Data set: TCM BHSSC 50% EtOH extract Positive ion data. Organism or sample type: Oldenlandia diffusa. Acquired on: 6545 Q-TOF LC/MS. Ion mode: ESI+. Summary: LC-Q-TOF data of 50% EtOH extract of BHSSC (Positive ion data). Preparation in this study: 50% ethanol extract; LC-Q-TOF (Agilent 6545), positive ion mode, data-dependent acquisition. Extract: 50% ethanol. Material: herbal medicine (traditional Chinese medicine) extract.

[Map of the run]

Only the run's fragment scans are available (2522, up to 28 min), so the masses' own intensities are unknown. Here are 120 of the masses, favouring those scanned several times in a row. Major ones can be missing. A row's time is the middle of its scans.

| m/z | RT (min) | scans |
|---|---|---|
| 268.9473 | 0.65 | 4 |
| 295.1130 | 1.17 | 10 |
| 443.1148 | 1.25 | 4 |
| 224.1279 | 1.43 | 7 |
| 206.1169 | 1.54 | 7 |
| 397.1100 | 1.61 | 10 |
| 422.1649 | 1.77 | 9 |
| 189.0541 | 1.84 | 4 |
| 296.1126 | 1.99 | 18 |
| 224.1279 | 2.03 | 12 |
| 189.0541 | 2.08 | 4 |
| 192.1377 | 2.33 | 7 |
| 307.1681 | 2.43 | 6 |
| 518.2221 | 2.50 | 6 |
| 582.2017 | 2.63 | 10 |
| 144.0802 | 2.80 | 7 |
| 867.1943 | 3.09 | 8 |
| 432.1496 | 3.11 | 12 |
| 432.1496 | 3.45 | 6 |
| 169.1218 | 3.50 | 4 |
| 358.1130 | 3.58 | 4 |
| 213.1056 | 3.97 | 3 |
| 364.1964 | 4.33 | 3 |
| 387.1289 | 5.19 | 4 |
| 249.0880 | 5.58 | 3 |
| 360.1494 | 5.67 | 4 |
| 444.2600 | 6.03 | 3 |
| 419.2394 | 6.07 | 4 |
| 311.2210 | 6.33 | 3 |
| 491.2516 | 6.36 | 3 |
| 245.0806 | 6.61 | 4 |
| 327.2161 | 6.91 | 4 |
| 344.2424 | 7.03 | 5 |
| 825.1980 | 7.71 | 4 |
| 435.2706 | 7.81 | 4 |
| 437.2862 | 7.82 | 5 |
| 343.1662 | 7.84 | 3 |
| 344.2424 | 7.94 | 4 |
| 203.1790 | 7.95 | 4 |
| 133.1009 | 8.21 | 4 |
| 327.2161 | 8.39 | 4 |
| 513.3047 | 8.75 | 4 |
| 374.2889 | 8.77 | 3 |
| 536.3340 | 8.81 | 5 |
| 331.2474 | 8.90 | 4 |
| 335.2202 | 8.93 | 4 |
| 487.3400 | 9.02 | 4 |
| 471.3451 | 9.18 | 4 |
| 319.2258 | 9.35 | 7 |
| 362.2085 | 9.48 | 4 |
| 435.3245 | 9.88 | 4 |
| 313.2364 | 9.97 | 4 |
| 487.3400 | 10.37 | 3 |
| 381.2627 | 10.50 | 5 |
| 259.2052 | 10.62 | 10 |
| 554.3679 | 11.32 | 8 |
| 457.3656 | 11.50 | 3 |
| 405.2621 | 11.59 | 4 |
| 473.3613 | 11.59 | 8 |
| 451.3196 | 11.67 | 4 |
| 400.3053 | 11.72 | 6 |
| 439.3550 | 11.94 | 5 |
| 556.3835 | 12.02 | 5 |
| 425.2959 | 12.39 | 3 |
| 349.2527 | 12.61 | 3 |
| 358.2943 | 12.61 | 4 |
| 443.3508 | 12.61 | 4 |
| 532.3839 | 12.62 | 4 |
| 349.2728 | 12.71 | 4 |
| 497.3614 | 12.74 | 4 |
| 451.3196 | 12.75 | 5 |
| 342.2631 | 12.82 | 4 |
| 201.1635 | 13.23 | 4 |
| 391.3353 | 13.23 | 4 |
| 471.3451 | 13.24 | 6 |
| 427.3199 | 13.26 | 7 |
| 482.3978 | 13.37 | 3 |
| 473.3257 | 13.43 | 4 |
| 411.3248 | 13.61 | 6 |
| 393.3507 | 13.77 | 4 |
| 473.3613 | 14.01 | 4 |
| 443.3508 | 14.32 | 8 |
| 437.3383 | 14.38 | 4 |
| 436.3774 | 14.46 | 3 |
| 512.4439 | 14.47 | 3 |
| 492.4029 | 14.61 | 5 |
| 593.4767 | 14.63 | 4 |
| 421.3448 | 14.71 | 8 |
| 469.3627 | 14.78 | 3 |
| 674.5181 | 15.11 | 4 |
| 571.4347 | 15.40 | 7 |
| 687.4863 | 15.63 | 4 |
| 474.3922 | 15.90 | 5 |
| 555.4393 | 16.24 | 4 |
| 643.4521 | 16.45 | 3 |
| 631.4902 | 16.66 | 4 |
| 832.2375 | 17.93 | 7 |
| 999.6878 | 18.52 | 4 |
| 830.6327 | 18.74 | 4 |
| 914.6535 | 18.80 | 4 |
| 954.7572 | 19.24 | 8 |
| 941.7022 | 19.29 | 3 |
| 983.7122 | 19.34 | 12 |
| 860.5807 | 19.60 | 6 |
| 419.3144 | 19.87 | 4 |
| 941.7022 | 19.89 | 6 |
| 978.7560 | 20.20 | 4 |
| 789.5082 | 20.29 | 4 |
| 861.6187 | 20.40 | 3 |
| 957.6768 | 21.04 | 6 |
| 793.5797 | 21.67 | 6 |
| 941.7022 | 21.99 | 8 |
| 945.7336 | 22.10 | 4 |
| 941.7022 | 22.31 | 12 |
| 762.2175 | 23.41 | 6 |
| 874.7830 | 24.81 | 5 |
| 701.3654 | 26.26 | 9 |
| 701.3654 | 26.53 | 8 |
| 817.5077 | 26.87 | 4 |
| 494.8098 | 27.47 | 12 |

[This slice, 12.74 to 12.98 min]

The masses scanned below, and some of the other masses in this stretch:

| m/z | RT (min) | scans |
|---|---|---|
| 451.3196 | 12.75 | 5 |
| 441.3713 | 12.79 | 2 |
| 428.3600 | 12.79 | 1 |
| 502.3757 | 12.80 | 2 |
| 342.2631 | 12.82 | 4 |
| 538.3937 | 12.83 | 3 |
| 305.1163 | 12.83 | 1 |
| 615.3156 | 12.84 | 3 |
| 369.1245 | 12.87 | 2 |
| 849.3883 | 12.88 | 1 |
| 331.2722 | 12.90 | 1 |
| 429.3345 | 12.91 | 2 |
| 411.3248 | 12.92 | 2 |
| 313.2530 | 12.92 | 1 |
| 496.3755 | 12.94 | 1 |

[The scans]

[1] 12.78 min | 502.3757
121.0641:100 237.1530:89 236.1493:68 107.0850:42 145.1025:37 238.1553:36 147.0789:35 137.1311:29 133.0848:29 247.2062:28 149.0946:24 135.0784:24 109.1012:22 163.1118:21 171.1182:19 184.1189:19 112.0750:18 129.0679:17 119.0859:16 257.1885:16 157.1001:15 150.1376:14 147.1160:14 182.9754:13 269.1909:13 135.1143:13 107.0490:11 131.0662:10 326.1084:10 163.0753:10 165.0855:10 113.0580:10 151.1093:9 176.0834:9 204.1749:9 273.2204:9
Fragments with one fitting formula: 119.0859 C9H11+, 109.1012 C8H13+, 107.0850 C8H11+. No formula scored well. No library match.

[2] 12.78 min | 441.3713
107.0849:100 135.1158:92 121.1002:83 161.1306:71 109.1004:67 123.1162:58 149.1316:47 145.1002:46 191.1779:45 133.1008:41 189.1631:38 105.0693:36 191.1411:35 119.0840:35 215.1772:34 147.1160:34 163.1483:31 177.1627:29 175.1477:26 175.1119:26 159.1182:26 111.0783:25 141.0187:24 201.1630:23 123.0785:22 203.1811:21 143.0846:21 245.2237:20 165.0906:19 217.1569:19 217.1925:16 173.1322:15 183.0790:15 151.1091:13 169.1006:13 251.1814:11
The ion is C30H49O2+. Confidence 1.00.
Fragment ions: 105.0693 C8H9+ | 107.0849 C8H11+ | 109.1004 C8H13+ | 119.0840 C9H11+ | 123.1162 C9H15+ | 135.1158 C10H15+ | 143.0846 C11H11+ | 145.1002 C11H13+ | 147.1160 C11H15+ | 149.1316 C11H17+ | 161.1306 C12H17+ | 163.1483 C12H19+ | 165.0906 C10H13O2+ | 169.1006 C13H13+ | 173.1322 C13H17+ | 175.1119 C12H15O+ | 175.1477 C13H19+ | 177.1627 C13H21+ | 183.0790 C13H11O+ | 189.1631 C14H21+ | 191.1411 C13H19O+ | 191.1779 C14H23+ | 201.1630 C15H21+ | 215.1772 C16H23+ | 217.1569 C15H21O+ | 217.1925 C16H25+ | 245.2237 C18H29+ (loss of C12H20O2)

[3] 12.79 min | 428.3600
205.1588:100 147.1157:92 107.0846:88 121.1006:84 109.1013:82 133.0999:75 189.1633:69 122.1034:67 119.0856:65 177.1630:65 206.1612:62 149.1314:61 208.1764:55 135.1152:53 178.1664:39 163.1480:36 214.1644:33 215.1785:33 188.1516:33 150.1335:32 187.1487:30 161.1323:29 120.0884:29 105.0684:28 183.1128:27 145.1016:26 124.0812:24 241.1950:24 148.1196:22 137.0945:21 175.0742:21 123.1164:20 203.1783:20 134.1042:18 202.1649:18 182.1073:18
Fragments with one fitting formula: 163.1480 C12H19+, 161.1323 C12H17+, 145.1016 C11H13+, 123.1164 C9H15+, 119.0856 C9H11+, 109.1013 C8H13+. No formula scored well. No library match.

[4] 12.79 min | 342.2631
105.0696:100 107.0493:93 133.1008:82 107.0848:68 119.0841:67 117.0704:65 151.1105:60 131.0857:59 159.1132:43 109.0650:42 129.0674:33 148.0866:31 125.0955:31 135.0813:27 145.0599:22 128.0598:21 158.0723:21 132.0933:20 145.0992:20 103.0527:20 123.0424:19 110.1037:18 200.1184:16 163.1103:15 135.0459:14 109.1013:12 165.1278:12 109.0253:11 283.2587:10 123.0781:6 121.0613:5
Best ion formula, uncertain: C19H36NO4+. Confidence 0.72.
Fragment ions: 103.0527 C8H7+ | 105.0696 C8H9+ | 107.0493 C7H7O+ | 107.0848 C8H11+ | 109.0650 C7H9O+ | 109.1013 C8H13+ | 117.0704 C9H9+ | 119.0841 C9H11+ | 123.0424 C7H7O2+ | 125.0955 C8H13O+ | 131.0857 C10H11+ | 135.0813 C9H11O+ | 145.0992 C11H13+ | 151.1105 C10H15O+ (loss of C9H21NO3) | 163.1103 C11H15O+ | 165.1278 C11H17O+ (loss of C8H19NO3)

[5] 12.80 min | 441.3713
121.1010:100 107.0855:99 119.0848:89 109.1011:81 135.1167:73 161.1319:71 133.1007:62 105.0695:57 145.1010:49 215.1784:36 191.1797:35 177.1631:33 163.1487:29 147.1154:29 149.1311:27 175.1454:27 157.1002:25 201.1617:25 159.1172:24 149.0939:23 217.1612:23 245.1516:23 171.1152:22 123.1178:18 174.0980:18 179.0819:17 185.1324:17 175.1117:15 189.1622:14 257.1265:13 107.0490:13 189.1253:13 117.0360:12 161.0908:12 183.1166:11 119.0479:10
The ion is C30H49O2+. Confidence 1.00.
Fragment ions: 105.0695 C8H9+ | 107.0490 C7H7O+ | 107.0855 C8H11+ | 109.1011 C8H13+ | 119.0479 C8H7O+ | 119.0848 C9H11+ | 123.1178 C9H15+ | 135.1167 C10H15+ | 145.1010 C11H13+ | 147.1154 C11H15+ | 149.1311 C11H17+ | 157.1002 C12H13+ | 159.1172 C12H15+ | 161.1319 C12H17+ | 163.1487 C12H19+ | 171.1152 C13H15+ | 175.1117 C12H15O+ | 177.1631 C13H21+ | 183.1166 C14H15+ | 185.1324 C14H17+ | 189.1253 C13H17O+ | 189.1622 C14H21+ | 191.1797 C14H23+ | 201.1617 C15H21+ | 215.1784 C16H23+ | 245.1516 C16H21O2+ (loss of C14H28)

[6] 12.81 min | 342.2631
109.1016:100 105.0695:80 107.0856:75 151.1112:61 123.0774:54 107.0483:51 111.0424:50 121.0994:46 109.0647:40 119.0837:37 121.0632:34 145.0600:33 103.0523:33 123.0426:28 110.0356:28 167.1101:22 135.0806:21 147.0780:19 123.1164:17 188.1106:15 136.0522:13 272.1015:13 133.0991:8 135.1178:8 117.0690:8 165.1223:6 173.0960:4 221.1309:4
Best ion formula, uncertain: C19H36NO4+. Confidence 0.80.
Fragment ions: 105.0695 C8H9+ | 107.0483 C7H7O+ | 107.0856 C8H11+ | 109.0647 C7H9O+ | 109.1016 C8H13+ | 111.0424 C6H7O2+ | 117.0690 C9H9+ | 119.0837 C9H11+ | 121.0632 C8H9O+ | 123.0426 C7H7O2+ | 123.1164 C9H15+ | 135.0806 C9H11O+ | 151.1112 C10H15O+ (loss of C9H21NO3)

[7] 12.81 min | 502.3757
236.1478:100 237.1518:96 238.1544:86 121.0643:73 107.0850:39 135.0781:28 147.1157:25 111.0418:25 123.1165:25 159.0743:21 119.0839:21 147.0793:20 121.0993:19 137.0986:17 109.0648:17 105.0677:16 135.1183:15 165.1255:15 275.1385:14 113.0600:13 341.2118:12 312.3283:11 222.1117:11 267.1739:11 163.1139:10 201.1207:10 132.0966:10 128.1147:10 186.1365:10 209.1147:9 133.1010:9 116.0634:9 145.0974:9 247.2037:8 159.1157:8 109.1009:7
Fragments with one fitting formula: 123.1165 C9H15+, 109.1009 C8H13+, 107.0850 C8H11+. No formula scored well. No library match.

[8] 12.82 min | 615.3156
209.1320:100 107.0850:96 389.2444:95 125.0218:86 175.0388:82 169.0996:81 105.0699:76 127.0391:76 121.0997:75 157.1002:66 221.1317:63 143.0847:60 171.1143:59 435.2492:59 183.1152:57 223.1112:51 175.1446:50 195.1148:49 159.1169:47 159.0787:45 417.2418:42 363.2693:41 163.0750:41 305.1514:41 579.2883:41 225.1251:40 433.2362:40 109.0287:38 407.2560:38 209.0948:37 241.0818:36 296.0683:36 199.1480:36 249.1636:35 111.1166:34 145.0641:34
Best ion formula, uncertain: C34H47O10+. Confidence 0.57.
Fragment ions: 105.0699 C8H9+ | 107.0850 C8H11+ | 109.0287 C6H5O2+ | 111.1166 C8H15+ | 125.0218 C6H5O3+ | 127.0391 C6H7O3+ | 143.0847 C11H11+ | 145.0641 C10H9O+ | 157.1002 C12H13+ | 159.0787 C11H11O+ | 159.1169 C12H15+ | 163.0750 C10H11O2+ | 169.0996 C13H13+ | 175.0388 C10H7O3+ | 183.1152 C14H15+ | 195.1148 C15H15+ | 199.1480 C15H19+ | 209.0948 C15H13O+ | 209.1320 C16H17+ | 221.1317 C17H17+ | 223.1112 C16H15O+ | 225.1251 C16H17O+ | 249.1636 C19H21+ | 305.1514 C21H21O2+ | 363.2693 C26H35O+ | 389.2444 C27H33O2+ | 407.2560 C27H35O3+ | 417.2418 C28H33O3+ (loss of C6H14O7) | 433.2362 C28H33O4+ (loss of C6H14O6) | 435.2492 C28H35O4+ (loss of C6H12O6) | 579.2883 C34H43O8+ (loss of 2 H2O)

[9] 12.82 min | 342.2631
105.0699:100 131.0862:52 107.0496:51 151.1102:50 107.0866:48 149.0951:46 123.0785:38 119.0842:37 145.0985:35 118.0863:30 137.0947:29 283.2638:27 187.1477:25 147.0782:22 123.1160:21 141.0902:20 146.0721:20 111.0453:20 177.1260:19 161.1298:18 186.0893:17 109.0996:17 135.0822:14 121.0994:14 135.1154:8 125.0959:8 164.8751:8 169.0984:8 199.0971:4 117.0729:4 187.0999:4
Best ion formula, uncertain: C19H36NO4+. Confidence 0.79.
Fragment ions: 105.0699 C8H9+ | 107.0496 C7H7O+ | 107.0866 C8H11+ | 109.0996 C8H13+ | 118.0863 C5H12NO2+ | 119.0842 C9H11+ | 123.1160 C9H15+ | 125.0959 C8H13O+ | 131.0862 C10H11+ | 135.1154 C10H15+ | 137.0947 C9H13O+ | 141.0902 C8H13O2+ | 149.0951 C10H13O+ | 151.1102 C10H15O+ (loss of C9H21NO3) | 177.1260 C12H17O+ | 187.1477 C14H19+ | 199.0971 C10H15O4+ (loss of C9H21N) | 283.2638 C18H35O2+ (loss of CHNO2)

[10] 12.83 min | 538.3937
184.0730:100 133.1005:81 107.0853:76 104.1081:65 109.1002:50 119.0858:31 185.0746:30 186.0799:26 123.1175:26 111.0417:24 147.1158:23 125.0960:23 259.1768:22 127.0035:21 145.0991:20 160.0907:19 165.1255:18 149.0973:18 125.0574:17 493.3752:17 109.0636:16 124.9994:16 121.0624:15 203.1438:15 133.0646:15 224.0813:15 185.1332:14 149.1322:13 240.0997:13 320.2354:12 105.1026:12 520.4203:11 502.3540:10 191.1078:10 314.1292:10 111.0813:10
Fragments with one fitting formula: 149.1322 C11H17+, 123.1175 C9H15+, 119.0858 C9H11+, 111.0813 C7H11O+, 107.0853 C8H11+, 105.1026 C4H13N2O+. No formula scored well. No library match.

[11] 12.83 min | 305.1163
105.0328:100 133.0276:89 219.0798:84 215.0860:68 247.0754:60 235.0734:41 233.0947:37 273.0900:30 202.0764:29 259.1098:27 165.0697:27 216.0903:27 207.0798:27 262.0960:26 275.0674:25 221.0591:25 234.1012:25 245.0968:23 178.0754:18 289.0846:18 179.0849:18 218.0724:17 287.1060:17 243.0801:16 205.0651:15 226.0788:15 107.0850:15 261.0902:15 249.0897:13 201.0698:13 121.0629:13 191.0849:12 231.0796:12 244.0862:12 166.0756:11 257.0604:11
Ion C20H17O3+, likely [M+H]+ of C20H16O3; structure open. Confidence 0.77.
Fragment ions: 105.0328 C7H5O+ | 107.0850 C8H11+ (loss of C12H6O3) | 121.0629 C8H9O+ (loss of C12H8O2) | 133.0276 C8H5O2+ (loss of C12H12O) | 165.0697 C13H9+ (loss of C7H8O3) | 179.0849 C14H11+ (loss of C6H6O3) | 191.0849 C15H11+ (loss of C5H6O3) | 201.0698 C16H9+ (loss of C4H8O3) | 205.0651 C15H9O+ (loss of C5H8O2) | 207.0798 C15H11O+ (loss of C5H6O2) | 215.0860 C17H11+ (loss of C3H6O3) | 219.0798 C16H11O+ (loss of C4H6O2) | 221.0591 C15H9O2+ (loss of C5H8O) | 231.0796 C17H11O+ (loss of C3H6O2) | 233.0947 C17H13O+ (loss of C3H4O2) | 235.0734 C16H11O2+ (loss of C4H6O) | 243.0801 C18H11O+ (loss of C2H6O2) | 245.0968 C18H13O+ (loss of C2H4O2) | 247.0754 C17H11O2+ (loss of C3H6O) | 249.0897 C17H13O2+ (loss of C3H4O) | 259.1098 C19H15O+ (loss of CH2O2) | 261.0902 C18H13O2+ (loss of C2H4O) | 273.0900 C19H13O2+ (loss of CH4O) | 275.0674 C18H11O3+ (loss of C2H6) | 287.1060 C20H15O2+ (loss of H2O) | 289.0846 C19H13O3+ (loss of CH4)

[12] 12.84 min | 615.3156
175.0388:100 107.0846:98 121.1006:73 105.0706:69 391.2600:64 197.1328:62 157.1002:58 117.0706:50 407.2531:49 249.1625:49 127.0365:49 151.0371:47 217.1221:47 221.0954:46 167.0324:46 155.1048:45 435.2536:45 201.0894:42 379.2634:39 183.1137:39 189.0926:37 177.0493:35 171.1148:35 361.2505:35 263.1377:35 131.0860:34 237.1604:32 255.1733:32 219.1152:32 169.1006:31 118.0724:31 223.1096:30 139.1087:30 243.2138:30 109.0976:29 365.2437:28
Precursor loses C6H12O6 to 435.2536. Fragments with one fitting formula: 169.1006 C13H13+, 131.0860 C10H11+, 117.0706 C9H9+, 105.0706 C8H9+. No formula scored well. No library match.

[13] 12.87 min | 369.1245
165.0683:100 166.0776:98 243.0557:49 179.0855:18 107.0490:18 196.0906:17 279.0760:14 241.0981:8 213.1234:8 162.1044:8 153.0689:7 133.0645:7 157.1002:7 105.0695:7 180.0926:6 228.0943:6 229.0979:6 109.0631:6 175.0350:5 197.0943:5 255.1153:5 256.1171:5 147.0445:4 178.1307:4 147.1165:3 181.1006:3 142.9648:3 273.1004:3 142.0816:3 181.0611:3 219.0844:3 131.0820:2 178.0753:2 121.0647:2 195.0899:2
Ion C21H22O4P+, likely [M+H]+ of C21H21O4P; structure open. Confidence 0.86. Likely class: Organic phosphoric acids and derivatives.
Fragment ions: 105.0695 C8H9+ | 107.0490 C7H7O+ | 109.0631 C7H9O+ | 133.0645 C9H9O+ | 153.0689 C12H9+ | 157.1002 C12H13+ | 179.0855 C14H11+ (loss of C7H11O4P) | 279.0760 C14H16O4P+ (loss of C7H6)
Structure candidates for C21H21O4P [M+H]+, most likely first: 0.18 Cc1ccc(OP(=O)(Oc2cccc(C)c2)Oc2cccc(C)c2)cc1 | 0.15 Tri-m-Tolyl Phosphate, Cc1cccc(OP(=O)(Oc2cccc(C)c2)Oc2cccc(C)c2)c1 | 0.11 Tri-o-tolyl phosphate, Cc1ccccc1OP(=O)(Oc1ccccc1C)Oc1ccccc1C | 0.07 Tris(4-methylphenyl) phosphate, Cc1ccc(OP(=O)(Oc2ccc(C)cc2)Oc2ccc(C)cc2)cc1 | 0.06 (3-methylphenyl) bis(4-methylphenyl) phosphate, Cc1ccc(OP(=O)(Oc2ccc(C)cc2)Oc2cccc(C)c2)cc1 | 0.43 something else

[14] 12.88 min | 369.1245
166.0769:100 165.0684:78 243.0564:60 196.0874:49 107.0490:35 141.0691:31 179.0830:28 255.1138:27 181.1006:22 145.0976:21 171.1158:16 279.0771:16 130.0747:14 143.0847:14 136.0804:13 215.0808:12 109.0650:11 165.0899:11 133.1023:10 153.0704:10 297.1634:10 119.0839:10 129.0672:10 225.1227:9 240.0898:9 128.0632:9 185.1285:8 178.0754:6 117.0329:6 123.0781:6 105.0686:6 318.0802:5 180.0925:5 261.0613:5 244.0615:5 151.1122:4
Ion C21H22O4P+, likely [M+H]+ of C21H21O4P; structure open. Confidence 0.90.
Fragment ions: 105.0686 C8H9+ | 107.0490 C7H7O+ | 109.0650 C7H9O+ | 117.0329 C8H5O+ | 119.0839 C9H11+ | 141.0691 C11H9+ | 143.0847 C11H11+ | 151.1122 C10H15O+ | 153.0704 C12H9+ | 165.0684 C13H9+ | 171.1158 C13H15+ (loss of C8H7O4P) | 181.1006 C14H13+ (loss of C7H9O4P) | 215.0808 C10H16O3P+ (loss of C11H6O)
Structure candidates for C21H21O4P [M+H]+, most likely first: 0.19 Cc1ccc(OP(=O)(Oc2cccc(C)c2)Oc2cccc(C)c2)cc1 | 0.15 Tri-m-Tolyl Phosphate, Cc1cccc(OP(=O)(Oc2cccc(C)c2)Oc2cccc(C)c2)c1 | 0.09 (3-methylphenyl) bis(4-methylphenyl) phosphate, Cc1ccc(OP(=O)(Oc2ccc(C)cc2)Oc2cccc(C)c2)cc1 | 0.08 Tri-o-tolyl phosphate, Cc1ccccc1OP(=O)(Oc1ccccc1C)Oc1ccccc1C | 0.08 Tris(4-methylphenyl) phosphate, Cc1ccc(OP(=O)(Oc2ccc(C)cc2)Oc2ccc(C)cc2)cc1 | 0.41 something else

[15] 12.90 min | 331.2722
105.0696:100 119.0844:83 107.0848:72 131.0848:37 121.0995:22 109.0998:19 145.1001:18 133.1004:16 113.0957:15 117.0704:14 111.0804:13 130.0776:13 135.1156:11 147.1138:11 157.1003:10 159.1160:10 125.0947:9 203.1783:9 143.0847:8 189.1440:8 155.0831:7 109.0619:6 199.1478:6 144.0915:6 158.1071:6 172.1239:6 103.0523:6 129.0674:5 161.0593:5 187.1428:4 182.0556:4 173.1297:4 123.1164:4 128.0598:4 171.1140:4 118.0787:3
Fragments with one fitting formula: 117.0704 C9H9+, 105.0696 C8H9+. Tentative formulas, best first: C21H35N2O+, score 0.17. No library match.

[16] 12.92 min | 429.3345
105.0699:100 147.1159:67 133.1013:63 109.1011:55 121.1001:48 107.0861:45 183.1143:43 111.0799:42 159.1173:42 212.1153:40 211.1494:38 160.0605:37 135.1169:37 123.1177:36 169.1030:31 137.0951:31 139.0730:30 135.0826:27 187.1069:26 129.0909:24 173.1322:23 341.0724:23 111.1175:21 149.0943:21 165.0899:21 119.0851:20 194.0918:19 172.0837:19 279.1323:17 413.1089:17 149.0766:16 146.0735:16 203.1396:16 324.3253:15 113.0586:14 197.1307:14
Best ion formula, uncertain: C28H45O3+. Confidence 0.54.
Fragment ions: 105.0699 C8H9+ | 107.0861 C8H11+ | 109.1011 C8H13+ | 111.0799 C7H11O+ | 111.1175 C8H15+ | 113.0586 C6H9O2+ | 119.0851 C9H11+ | 123.1177 C9H15+ | 129.0909 C7H13O2+ | 135.1169 C10H15+ | 137.0951 C9H13O+ | 147.1159 C11H15+ | 149.0943 C10H13O+ | 159.1173 C12H15+ | 165.0899 C10H13O2+ | 173.1322 C13H17+ | 197.1307 C15H17+

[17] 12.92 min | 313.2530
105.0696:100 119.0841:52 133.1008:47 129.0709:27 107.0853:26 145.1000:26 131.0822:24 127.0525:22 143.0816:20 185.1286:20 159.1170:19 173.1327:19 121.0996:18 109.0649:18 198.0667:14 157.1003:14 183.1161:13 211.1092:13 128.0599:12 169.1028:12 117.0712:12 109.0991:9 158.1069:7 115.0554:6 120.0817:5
Best ion formula, uncertain: C22H33O+. Confidence 0.85.
Fragment ions: 105.0696 C8H9+ | 107.0853 C8H11+ | 109.0649 C7H9O+ | 119.0841 C9H11+ (loss of C13H22O) | 127.0525 C10H7+ (loss of C12H26O) | 145.1000 C11H13+ (loss of C11H20O) | 157.1003 C12H13+ (loss of C10H20O) | 159.1170 C12H15+ (loss of C10H18O) | 173.1327 C13H17+ (loss of C9H16O) | 183.1161 C14H15+ (loss of C8H18O)
Structure candidates for C22H32O [M+H]+, most likely first: 0.06 CC=CC=C(C)C=CC=C(C)C=CC1=C(C)CC(O)CC1(C)C | 0.04 C#CC1(O)CCC2C3CC=C4CC(C)CCC4(C)C3CCC21C | 0.90 something else

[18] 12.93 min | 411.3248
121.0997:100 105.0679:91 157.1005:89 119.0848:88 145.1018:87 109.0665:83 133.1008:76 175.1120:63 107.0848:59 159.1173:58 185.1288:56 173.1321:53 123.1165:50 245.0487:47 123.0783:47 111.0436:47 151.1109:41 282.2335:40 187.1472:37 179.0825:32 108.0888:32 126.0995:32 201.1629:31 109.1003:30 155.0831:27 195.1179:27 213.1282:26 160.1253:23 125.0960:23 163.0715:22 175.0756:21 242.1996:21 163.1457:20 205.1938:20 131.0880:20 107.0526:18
Best ion formula, uncertain: C28H43O2+. Confidence 0.57.
Fragment ions: 107.0848 C8H11+ | 109.1003 C8H13+ | 111.0436 C6H7O2+ | 119.0848 C9H11+ | 123.1165 C9H15+ | 125.0960 C8H13O+ | 145.1018 C11H13+ | 151.1109 C10H15O+ | 157.1005 C12H13+ | 159.1173 C12H15+ | 173.1321 C13H17+ | 175.0756 C11H11O2+ | 175.1120 C12H15O+ | 187.1472 C14H19+ | 201.1629 C15H21+ | 205.1938 C15H25+ | 213.1282 C15H17O+ (loss of C13H26O)

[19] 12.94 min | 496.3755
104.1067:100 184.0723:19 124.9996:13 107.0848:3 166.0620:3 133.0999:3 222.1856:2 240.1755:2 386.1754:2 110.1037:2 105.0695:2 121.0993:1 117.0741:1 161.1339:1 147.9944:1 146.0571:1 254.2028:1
Probably LPC O-17:0, C25H54NO6P, as [M+H]+. Confidence 0.78.
Fragment ions: 104.1067 C5H14NO+ | 124.9996 C2H6O4P+ | 184.0723 C5H15NO4P+

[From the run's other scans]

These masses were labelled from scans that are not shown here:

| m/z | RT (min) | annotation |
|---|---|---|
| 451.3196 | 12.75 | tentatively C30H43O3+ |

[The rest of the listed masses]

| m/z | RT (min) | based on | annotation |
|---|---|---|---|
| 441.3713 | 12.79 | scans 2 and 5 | C30H49O2+ |
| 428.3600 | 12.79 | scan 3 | unknown |
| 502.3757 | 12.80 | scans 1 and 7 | unknown |
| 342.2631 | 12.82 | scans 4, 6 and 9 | tentatively C19H36NO4+ |
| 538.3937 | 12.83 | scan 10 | unknown |
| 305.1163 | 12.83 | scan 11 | probably C20H16O3 [M+H]+ |
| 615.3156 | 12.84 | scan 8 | tentatively C34H47O10+ |
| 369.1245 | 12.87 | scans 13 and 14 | probably C21H21O4P [M+H]+ |
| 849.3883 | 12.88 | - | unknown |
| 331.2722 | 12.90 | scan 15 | unknown |
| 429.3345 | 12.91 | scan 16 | tentatively C28H45O3+ |
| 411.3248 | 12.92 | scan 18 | tentatively C28H43O2+ |
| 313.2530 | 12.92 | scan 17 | tentatively C22H33O+ |
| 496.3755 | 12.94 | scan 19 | likely LPC O-17:0, C25H54NO6P [M+H]+ |